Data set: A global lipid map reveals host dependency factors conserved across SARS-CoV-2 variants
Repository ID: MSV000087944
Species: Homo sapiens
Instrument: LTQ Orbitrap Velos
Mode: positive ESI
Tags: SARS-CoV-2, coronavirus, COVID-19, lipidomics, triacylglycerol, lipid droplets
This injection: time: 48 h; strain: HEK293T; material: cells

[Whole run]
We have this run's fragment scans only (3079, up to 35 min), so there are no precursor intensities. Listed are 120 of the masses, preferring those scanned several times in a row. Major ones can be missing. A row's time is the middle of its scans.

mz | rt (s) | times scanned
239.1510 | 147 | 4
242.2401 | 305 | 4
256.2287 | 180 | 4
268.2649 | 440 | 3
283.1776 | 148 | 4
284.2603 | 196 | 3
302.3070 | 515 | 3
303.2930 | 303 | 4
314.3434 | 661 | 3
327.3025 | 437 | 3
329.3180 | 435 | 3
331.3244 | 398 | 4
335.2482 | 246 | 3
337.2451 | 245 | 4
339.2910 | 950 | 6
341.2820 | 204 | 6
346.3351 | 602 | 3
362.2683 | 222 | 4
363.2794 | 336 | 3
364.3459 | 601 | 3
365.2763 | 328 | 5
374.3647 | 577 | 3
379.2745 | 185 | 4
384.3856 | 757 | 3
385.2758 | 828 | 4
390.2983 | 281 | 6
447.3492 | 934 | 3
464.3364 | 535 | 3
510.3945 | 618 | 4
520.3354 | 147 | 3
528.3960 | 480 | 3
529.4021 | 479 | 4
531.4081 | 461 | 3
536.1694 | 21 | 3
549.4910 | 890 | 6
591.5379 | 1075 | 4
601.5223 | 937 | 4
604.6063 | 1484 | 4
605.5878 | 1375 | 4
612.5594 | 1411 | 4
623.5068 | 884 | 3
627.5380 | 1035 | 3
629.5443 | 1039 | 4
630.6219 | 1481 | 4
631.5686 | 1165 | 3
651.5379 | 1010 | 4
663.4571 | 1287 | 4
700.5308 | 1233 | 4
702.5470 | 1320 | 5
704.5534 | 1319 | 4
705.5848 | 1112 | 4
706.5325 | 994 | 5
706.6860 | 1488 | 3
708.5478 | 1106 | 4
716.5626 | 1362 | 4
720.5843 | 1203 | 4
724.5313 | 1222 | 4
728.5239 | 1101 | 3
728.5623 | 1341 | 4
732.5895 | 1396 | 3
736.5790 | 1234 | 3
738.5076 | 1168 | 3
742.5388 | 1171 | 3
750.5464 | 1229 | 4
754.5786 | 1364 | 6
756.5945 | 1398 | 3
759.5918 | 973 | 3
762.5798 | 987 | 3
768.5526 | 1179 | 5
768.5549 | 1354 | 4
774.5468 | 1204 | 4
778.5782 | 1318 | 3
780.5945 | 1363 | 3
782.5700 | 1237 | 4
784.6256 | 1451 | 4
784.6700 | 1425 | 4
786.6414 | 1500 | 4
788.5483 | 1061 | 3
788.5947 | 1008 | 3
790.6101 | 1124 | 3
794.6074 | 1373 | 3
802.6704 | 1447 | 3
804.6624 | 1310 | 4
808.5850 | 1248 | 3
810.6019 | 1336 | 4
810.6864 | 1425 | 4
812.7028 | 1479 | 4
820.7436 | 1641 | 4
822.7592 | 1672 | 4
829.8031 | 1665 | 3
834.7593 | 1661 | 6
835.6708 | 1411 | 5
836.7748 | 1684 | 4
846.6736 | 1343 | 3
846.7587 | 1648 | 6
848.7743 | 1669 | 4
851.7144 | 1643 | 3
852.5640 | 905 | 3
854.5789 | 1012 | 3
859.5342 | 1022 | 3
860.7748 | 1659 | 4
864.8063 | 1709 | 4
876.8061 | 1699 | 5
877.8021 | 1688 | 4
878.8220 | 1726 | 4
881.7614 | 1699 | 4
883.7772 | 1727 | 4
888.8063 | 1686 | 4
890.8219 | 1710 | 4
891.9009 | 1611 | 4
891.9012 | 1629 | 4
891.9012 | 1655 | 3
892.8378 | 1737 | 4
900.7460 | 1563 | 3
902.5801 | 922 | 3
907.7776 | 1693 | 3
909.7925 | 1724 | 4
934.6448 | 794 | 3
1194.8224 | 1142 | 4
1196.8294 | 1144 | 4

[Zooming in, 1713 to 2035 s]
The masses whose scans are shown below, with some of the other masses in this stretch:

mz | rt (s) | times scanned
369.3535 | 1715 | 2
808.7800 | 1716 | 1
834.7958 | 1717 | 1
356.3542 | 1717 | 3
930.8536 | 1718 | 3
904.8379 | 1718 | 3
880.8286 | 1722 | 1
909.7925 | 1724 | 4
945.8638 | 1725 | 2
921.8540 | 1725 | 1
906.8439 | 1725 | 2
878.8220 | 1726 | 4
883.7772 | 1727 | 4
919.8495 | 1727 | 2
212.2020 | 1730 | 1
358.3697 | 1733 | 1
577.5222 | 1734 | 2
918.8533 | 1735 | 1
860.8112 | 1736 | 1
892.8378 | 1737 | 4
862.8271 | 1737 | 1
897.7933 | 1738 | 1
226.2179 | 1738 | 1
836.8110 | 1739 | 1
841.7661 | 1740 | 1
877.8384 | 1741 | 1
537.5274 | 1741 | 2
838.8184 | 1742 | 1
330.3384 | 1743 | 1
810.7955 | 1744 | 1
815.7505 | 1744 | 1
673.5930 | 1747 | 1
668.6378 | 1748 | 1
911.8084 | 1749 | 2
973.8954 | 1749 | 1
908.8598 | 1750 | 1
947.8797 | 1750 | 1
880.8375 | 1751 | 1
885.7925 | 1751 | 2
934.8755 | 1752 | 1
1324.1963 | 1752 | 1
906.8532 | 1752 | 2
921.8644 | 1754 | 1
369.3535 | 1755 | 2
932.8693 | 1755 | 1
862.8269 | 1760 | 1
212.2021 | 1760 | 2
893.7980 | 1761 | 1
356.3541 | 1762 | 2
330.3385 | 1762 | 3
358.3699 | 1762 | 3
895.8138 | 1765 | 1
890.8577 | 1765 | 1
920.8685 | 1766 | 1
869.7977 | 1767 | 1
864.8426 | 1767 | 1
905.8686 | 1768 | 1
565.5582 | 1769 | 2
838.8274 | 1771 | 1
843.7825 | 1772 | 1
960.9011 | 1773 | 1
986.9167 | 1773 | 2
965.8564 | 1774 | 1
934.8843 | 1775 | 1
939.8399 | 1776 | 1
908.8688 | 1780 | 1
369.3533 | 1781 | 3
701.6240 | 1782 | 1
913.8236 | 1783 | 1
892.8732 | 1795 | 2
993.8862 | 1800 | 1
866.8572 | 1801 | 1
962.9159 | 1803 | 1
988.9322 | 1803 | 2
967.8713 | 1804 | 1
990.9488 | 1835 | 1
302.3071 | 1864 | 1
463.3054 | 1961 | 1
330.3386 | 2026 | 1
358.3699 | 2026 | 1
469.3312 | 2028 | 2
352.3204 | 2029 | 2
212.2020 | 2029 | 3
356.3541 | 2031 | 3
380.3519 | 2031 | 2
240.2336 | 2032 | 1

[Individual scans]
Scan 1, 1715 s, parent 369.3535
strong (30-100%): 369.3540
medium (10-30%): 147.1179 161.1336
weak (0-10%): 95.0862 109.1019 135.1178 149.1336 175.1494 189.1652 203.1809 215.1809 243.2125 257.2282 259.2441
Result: Composition C27H45+; not identified further. (p = 1.00).
Annotated peaks:
369.3540 = C27H45+ (precursor)
259.2441 = C19H31+ (loss of C8H14)
257.2282 = C19H29+ (loss of C8H16)
243.2125 = C18H27+ (loss of C9H18)
215.1809 = C16H23+ (loss of C11H22)
203.1809 = C15H23+ (loss of C12H22)
189.1652 = C14H21+ (loss of C13H24)
175.1494 = C13H19+ (loss of C14H26)
161.1336 = C12H17+
149.1336 = C11H17+
147.1179 = C11H15+
135.1178 = C10H15+
109.1019 = C8H13+
95.0862 = C7H11+

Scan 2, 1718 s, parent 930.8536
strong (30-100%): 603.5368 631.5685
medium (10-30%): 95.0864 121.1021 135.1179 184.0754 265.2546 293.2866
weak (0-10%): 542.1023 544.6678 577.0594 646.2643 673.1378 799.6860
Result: triacylglycerol; TG 56:3; C59H108O6; [M+NH4]+.
Annotated peaks:
631.5685 = C41H75O4+
603.5368 = C39H71O4+
293.2866 = C20H37O+
265.2546 = C18H33O+
135.1179 = C10H15+
121.1021 = C9H13+
95.0864 = C7H11+

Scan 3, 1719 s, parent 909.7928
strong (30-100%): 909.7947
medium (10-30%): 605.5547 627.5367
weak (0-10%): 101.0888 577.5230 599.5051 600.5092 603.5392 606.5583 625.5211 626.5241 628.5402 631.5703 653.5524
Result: Likely formula C57H106O6 ([M+Na]+, ion C57H106NaO6+). (p = 0.95). Likely class: Glycerolipids.
Annotated peaks:
909.7947 = C57H106NaO6+ (precursor)
653.5524 = C41H74NaO4+
631.5703 = C41H75O4+
625.5211 = C39H70NaO4+
605.5547 = C39H73O4+
603.5392 = C39H71O4+
577.5230 = C37H69O4+

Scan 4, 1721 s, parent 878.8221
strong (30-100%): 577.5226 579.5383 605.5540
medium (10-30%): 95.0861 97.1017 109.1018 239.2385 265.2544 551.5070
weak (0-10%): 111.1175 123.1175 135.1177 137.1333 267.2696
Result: triacylglycerol; TG 52:1; C55H104O6; [M+NH4]+.
Annotated peaks:
605.5540 = C39H73O4+
579.5383 = C37H71O4+
577.5226 = C37H69O4+
551.5070 = C35H67O4+
267.2696 = C18H35O+
265.2544 = C18H33O+
239.2385 = C16H31O+
137.1333 = C10H17+
135.1177 = C10H15+
123.1175 = C9H15+
111.1175 = C8H15+
109.1018 = C8H13+
97.1017 = C7H13+
95.0861 = C7H11+

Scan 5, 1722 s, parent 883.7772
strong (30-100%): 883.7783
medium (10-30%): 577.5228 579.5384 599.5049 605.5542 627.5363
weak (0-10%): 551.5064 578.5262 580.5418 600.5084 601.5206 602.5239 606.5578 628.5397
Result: Appears at about the same time as scan 4, and the two masses fit one molecule, C55H104O6, as [M+NH4]+ there and [M+Na]+ here. The ion is then C55H104NaO6+.
Annotated peaks:
883.7783 = C55H104NaO6+ (precursor)
627.5363 = C39H72NaO4+
605.5542 = C39H73O4+
599.5049 = C37H68NaO4+
579.5384 = C37H71O4+
577.5228 = C37H69O4+
551.5064 = C35H67O4+

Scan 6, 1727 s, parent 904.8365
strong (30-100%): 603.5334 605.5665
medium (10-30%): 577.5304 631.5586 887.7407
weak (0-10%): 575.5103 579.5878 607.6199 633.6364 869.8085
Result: Ion formula probably C57H110NO6+.

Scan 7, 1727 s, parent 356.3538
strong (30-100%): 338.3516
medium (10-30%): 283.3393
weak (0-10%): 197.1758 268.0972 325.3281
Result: Composition C22H46NO2+; not identified further. Much of the strong signal is not assigned to this ion.

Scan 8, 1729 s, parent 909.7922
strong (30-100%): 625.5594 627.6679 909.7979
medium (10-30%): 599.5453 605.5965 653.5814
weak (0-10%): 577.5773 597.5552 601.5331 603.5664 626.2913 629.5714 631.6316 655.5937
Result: Composition C57H106NaO6+; not identified further. A better scan would help confirm this.

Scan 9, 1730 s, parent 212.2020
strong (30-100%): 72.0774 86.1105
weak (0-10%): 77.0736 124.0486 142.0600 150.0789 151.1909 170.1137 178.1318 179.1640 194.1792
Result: Ion formula probably C13H26NO+. (p = 0.68)

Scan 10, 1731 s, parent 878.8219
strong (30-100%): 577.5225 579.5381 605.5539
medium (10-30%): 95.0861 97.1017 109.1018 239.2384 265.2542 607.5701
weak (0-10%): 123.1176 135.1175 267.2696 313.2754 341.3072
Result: triacylglycerol; TG 52:1; C55H104O6; [M+NH4]+. Only the total of carbons and double bonds is known.
Annotated peaks:
607.5701 = C39H75O4+
605.5539 = C39H73O4+
579.5381 = C37H71O4+
577.5225 = C37H69O4+
341.3072 = C21H41O3+
313.2754 = C19H37O3+
267.2696 = C18H35O+
265.2542 = C18H33O+
239.2384 = C16H31O+
135.1175 = C10H15+
123.1176 = C9H15+
109.1018 = C8H13+
97.1017 = C7H13+
95.0861 = C7H11+

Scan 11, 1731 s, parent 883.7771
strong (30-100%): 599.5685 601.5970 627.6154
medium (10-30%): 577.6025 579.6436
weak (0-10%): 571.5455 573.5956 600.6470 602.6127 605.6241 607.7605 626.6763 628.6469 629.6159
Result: Elutes with scan 4, and together they fit one molecule, C55H104O6, as [M+NH4]+ there and [M+Na]+ here. The ion is then C55H104NaO6+.

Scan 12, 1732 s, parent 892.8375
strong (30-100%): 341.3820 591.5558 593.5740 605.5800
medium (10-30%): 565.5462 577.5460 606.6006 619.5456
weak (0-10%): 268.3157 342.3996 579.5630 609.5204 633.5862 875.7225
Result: Ion formula probably C56H110NO6+.

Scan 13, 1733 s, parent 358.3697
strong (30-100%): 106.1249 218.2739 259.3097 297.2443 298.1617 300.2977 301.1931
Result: Ion formula probably C22H48NO2+.

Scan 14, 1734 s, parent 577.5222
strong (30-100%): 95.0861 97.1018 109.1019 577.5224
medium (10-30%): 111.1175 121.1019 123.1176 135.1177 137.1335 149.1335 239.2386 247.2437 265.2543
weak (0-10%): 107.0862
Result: Composition C37H69O4+; not identified further. (p = 1.00). Likely class: Glycerolipids.
Annotated peaks:
577.5224 = C37H69O4+ (precursor)
265.2543 = C18H33O+
247.2437 = C18H31+
239.2386 = C16H31O+
149.1335 = C11H17+
137.1335 = C10H17+
135.1177 = C10H15+
123.1176 = C9H15+
121.1019 = C9H13+
111.1175 = C8H15+
109.1019 = C8H13+
107.0862 = C8H11+
97.1018 = C7H13+
95.0861 = C7H11+

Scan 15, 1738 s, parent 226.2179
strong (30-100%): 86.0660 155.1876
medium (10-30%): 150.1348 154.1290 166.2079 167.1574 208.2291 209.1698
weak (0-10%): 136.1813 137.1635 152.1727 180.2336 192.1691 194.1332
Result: Ion formula probably C14H28NO+. A better scan would help confirm this. Much of the strong signal is not assigned to this ion.

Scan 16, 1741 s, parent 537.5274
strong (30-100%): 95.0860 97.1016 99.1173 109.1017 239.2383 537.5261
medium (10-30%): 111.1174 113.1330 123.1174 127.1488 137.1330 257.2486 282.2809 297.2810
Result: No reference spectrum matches. Ranked ion formulas (unconfirmed): C35H69O3+, score 0.88. If right, neutral C35H68O3, [M+H]+. If C35H69O3+: fragment formulas: 297.2810 C19H37O2+, 257.2486 C16H33O2+, 239.2383 C16H31O+, 137.1330 C10H17+, 127.1488 C9H19+, 123.1174 C9H15+, 113.1330 C8H17+, 111.1174 C8H15+, 109.1017 C8H13+, 99.1173 C7H15+, 97.1016 C7H13+, 95.0860 C7H11+.

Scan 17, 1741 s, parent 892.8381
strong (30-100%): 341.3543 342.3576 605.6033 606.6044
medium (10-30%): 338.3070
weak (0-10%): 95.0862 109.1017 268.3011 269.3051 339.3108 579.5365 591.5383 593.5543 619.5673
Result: Composition C56H110NO6+; not identified further. Much of the strong signal is not assigned to this ion.

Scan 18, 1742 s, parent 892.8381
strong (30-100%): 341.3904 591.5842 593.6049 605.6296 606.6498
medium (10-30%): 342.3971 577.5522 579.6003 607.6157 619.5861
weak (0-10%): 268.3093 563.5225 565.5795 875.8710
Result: Ion formula probably C56H110NO6+.

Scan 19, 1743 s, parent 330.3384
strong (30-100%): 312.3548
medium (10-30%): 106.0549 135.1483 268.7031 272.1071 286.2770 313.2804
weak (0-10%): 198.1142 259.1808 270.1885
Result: Composition C20H44NO2+; not identified further. Much of the strong signal is not assigned to this ion.

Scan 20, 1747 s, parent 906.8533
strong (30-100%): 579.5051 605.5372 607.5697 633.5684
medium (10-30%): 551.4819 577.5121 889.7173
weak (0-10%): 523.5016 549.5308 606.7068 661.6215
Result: Composition C57H112NO6+; not identified further.

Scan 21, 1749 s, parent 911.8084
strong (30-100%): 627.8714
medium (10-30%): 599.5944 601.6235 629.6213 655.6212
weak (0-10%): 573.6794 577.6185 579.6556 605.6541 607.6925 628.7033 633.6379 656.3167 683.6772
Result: Composition C57H108NaO6+; not identified further. A better scan would help confirm this.

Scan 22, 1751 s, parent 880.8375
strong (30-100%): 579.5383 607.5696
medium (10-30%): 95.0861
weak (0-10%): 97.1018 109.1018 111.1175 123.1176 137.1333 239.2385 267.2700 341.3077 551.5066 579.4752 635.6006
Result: [M+NH4]+ of TG 52:0, C55H106O6 (rule-based lipid annotation).
Annotated peaks:
607.5696 = C39H75O4+
579.5383 = C37H71O4+
551.5066 = C35H67O4+
267.2700 = C18H35O+
239.2385 = C16H31O+
123.1176 = C9H15+
109.1018 = C8H13+
97.1018 = C7H13+
95.0861 = C7H11+

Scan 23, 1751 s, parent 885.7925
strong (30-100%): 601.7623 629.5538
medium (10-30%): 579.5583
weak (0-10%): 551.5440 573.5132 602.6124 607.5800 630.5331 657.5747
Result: Comes out with scan 22, and together they fit one molecule, C55H106O6, as [M+NH4]+ there and [M+Na]+ here. So this ion is probably C55H106NaO6+.

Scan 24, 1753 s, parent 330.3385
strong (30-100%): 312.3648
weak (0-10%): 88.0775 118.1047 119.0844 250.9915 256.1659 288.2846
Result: Ion formula probably C20H44NO2+. Much of the strong signal is not assigned to this ion.

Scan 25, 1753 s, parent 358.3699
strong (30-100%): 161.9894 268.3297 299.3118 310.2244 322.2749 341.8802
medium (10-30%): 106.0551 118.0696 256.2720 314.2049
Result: Ion formula probably C22H48NO2+.

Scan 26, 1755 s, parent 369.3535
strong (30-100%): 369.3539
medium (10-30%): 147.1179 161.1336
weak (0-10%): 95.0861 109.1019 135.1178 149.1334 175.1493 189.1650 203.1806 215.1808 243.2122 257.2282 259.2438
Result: Composition C27H45+; not identified further. (p = 1.00). Likely class: Steroids and steroid derivatives.
Annotated peaks:
369.3539 = C27H45+ (precursor)
259.2438 = C19H31+ (loss of C8H14)
257.2282 = C19H29+ (loss of C8H16)
243.2122 = C18H27+ (loss of C9H18)
215.1808 = C16H23+ (loss of C11H22)
203.1806 = C15H23+ (loss of C12H22)
189.1650 = C14H21+ (loss of C13H24)
175.1493 = C13H19+ (loss of C14H26)
161.1336 = C12H17+
149.1334 = C11H17+
147.1179 = C11H15+
135.1178 = C10H15+
109.1019 = C8H13+
95.0861 = C7H11+

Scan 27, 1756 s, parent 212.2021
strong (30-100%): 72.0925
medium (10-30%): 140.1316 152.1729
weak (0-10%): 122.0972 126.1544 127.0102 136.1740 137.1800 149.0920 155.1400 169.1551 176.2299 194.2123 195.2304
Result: Composition C13H26NO+; not identified further. A better scan would help confirm this.

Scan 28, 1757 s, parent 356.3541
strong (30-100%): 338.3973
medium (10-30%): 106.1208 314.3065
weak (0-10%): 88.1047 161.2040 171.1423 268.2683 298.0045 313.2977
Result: Likely formula C22H45NO2 ([M+H]+, ion C22H46NO2+). Much of the strong signal is not assigned to this ion.

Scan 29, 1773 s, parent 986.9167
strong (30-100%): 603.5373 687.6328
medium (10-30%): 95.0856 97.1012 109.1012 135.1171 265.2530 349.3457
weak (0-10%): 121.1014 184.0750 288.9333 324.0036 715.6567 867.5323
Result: [M+NH4]+ of TG 60:3, C63H116O6 (rule-based lipid annotation).
Annotated peaks:
687.6328 = C45H83O4+
603.5373 = C39H71O4+
135.1171 = C10H15+
121.1014 = C9H13+
109.1012 = C8H13+
97.1012 = C7H13+
95.0856 = C7H11+

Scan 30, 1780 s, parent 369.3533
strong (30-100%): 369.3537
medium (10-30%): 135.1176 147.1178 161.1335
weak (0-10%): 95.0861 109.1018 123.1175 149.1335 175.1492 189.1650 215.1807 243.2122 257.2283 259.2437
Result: Composition C27H45+; not identified further. (p = 1.00).
Annotated peaks:
369.3537 = C27H45+ (precursor)
259.2437 = C19H31+ (loss of C8H14)
257.2283 = C19H29+ (loss of C8H16)
243.2122 = C18H27+ (loss of C9H18)
215.1807 = C16H23+ (loss of C11H22)
189.1650 = C14H21+ (loss of C13H24)
175.1492 = C13H19+ (loss of C14H26)
161.1335 = C12H17+
149.1335 = C11H17+
147.1178 = C11H15+
135.1176 = C10H15+
123.1175 = C9H15+
109.1018 = C8H13+
95.0861 = C7H11+

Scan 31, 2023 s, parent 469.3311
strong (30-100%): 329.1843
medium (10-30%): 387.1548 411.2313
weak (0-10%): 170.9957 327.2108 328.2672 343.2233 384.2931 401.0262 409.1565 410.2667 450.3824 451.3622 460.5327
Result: Ion formula probably C28H46NaO4+. A better scan would help confirm this. Much of the strong signal is not assigned to this ion.

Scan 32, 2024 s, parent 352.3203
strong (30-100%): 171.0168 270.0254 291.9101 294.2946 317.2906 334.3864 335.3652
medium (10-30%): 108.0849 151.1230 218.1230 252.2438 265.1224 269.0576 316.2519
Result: Ion formula probably C20H43NNaO2+. Another ion of the same compound would help confirm this. Much of the strong signal is not assigned to this ion.

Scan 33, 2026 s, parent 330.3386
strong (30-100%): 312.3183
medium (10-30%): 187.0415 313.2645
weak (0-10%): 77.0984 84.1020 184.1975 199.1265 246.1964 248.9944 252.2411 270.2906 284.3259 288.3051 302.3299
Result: Ion formula probably C20H44NO2+. Much of the strong signal is not assigned to this ion.

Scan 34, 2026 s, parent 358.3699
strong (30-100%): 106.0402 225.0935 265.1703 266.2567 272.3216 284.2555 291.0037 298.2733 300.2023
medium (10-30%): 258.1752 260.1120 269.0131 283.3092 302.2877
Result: Ion formula probably C22H48NO2+.

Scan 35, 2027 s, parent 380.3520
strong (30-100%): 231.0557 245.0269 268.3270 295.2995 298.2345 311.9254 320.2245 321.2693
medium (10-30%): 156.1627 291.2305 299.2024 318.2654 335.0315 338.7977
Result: Ion formula probably C22H47NNaO2+. Another ion of the same compound would help confirm this. Much of the strong signal is not assigned to this ion.

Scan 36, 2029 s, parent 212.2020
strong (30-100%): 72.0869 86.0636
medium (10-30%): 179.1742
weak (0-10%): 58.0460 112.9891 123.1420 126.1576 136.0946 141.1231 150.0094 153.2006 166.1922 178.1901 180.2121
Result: Ion formula probably C13H26NO+. A better scan would help confirm this. Much of the strong signal is not assigned to this ion.

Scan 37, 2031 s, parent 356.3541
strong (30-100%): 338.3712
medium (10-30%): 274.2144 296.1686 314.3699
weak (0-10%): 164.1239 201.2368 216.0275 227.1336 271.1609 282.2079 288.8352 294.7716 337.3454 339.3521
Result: Ion formula probably C22H46NO2+. Much of the strong signal is not assigned to this ion.

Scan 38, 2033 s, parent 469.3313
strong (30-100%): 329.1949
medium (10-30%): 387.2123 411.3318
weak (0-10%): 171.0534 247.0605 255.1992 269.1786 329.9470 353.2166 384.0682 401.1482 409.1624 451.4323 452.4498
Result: Ion formula probably C28H46NaO4+. A better scan would help confirm this. Much of the strong signal is not assigned to this ion.

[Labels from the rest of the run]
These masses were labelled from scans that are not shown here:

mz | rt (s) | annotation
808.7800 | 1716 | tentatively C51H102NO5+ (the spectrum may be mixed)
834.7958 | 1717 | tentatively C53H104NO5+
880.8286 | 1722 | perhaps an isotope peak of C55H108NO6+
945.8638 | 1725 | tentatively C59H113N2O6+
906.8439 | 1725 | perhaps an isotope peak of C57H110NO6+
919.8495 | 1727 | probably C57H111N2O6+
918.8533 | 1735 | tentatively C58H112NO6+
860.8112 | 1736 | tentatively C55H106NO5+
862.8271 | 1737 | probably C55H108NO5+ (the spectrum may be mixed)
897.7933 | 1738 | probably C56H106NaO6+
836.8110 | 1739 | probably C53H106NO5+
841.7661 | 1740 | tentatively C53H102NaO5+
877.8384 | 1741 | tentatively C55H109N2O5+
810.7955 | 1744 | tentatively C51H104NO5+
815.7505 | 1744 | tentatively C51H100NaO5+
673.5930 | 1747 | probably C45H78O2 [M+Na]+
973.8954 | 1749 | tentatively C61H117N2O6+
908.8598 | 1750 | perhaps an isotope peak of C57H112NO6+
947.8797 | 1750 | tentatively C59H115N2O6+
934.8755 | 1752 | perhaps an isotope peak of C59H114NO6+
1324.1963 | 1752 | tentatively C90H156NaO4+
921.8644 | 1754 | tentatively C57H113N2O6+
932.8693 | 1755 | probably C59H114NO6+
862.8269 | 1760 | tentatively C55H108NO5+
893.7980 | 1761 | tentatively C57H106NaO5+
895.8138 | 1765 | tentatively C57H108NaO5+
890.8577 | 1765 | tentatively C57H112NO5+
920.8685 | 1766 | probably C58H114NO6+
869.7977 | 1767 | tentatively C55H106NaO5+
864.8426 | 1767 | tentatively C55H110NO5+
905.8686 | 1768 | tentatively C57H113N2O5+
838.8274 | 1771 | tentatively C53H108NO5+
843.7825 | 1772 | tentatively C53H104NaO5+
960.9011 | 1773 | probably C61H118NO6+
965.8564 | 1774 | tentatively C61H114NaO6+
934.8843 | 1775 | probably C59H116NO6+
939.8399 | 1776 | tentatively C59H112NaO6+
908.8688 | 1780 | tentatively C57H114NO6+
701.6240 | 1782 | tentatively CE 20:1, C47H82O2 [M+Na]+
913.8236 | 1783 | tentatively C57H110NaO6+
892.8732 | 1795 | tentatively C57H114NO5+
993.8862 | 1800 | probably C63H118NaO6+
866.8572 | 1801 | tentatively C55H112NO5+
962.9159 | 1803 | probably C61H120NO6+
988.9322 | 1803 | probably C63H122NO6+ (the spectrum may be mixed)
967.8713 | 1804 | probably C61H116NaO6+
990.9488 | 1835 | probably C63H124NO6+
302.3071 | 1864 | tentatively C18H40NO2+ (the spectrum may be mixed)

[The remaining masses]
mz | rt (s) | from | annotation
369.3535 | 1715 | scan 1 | C27H45+
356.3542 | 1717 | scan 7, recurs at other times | probably C22H46NO2+ (the spectrum may be mixed) (perhaps background, or a peak's tail)
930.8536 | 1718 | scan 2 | TG 56:3, C59H108O6 [M+NH4]+
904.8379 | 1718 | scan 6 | tentatively C57H110NO6+
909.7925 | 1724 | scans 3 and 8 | probably C57H106O6 [M+Na]+
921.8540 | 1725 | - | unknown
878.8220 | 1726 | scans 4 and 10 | TG 52:1, C55H104O6 [M+NH4]+
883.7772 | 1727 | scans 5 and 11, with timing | probably [M+Na]+ of the molecule that gives 878.8220 (TG 52:1)
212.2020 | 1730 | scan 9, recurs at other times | tentatively C13H26NO+ (perhaps background, or a peak's tail)
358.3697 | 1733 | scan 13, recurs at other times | tentatively C22H48NO2+ (perhaps background, or a peak's tail)
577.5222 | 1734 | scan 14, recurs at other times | C37H69O4+ (perhaps background, or a peak's tail)
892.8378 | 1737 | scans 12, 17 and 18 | tentatively C56H110NO6+
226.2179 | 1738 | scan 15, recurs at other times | tentatively C14H28NO+ (the spectrum may be mixed) (perhaps background, or a peak's tail)
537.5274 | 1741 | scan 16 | unknown
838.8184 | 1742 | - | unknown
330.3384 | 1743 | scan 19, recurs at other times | probably C20H44NO2+ (the spectrum may be mixed) (perhaps background, or a peak's tail)
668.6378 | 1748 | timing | probably [M+NH4]+ of the molecule that gives 673.5930 (C45H78O2)
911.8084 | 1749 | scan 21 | probably C57H108NaO6+
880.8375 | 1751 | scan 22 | TG 52:0, C55H106O6 [M+NH4]+
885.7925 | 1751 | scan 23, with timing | probably [M+Na]+ of the molecule that gives 880.8375 (TG 52:0)
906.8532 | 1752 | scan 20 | probably C57H112NO6+
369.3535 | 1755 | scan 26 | C27H45+
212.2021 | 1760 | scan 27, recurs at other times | probably C13H26NO+ (perhaps background, or a peak's tail)
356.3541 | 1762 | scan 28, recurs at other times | probably C22H45NO2 [M+H]+ (the spectrum may be mixed) (perhaps background, or a peak's tail)
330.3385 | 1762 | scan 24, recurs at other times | tentatively C20H44NO2+ (the spectrum may be mixed) (perhaps background, or a peak's tail)
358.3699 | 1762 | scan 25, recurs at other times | tentatively C22H48NO2+ (perhaps background, or a peak's tail)
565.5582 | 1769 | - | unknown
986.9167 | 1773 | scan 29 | TG 60:3, C63H116O6 [M+NH4]+
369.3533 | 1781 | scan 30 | C27H45+
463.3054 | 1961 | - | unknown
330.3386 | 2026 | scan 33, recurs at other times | tentatively C20H44NO2+ (the spectrum may be mixed) (perhaps background, or a peak's tail)
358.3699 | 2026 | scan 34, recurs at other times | tentatively C22H48NO2+ (perhaps background, or a peak's tail)
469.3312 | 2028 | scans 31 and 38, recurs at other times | tentatively C28H46NaO4+ (the spectrum may be mixed) (perhaps background, or a peak's tail)
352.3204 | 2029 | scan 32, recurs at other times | tentatively C20H43NNaO2+ (the spectrum may be mixed) (perhaps background, or a peak's tail)
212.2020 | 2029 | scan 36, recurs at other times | tentatively C13H26NO+ (the spectrum may be mixed) (perhaps background, or a peak's tail)
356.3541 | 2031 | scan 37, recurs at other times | tentatively C22H46NO2+ (the spectrum may be mixed) (perhaps background, or a peak's tail)
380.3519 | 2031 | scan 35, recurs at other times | tentatively C22H47NNaO2+ (the spectrum may be mixed) (perhaps background, or a peak's tail)
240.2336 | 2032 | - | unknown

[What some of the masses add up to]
- At 1726 s, 2 masses probably come from one molecule, TG 52:1 (C55H104O6): 878.8220 [M+NH4]+ and 883.7772 [M+Na]+.
- At 1747 s, 2 masses probably come from one molecule, C45H78O2: 673.5930 [M+Na]+ and 668.6378 [M+NH4]+.
- At 1751 s, 2 masses probably come from one molecule, TG 52:0 (C55H106O6): 880.8375 [M+NH4]+ and 885.7925 [M+Na]+.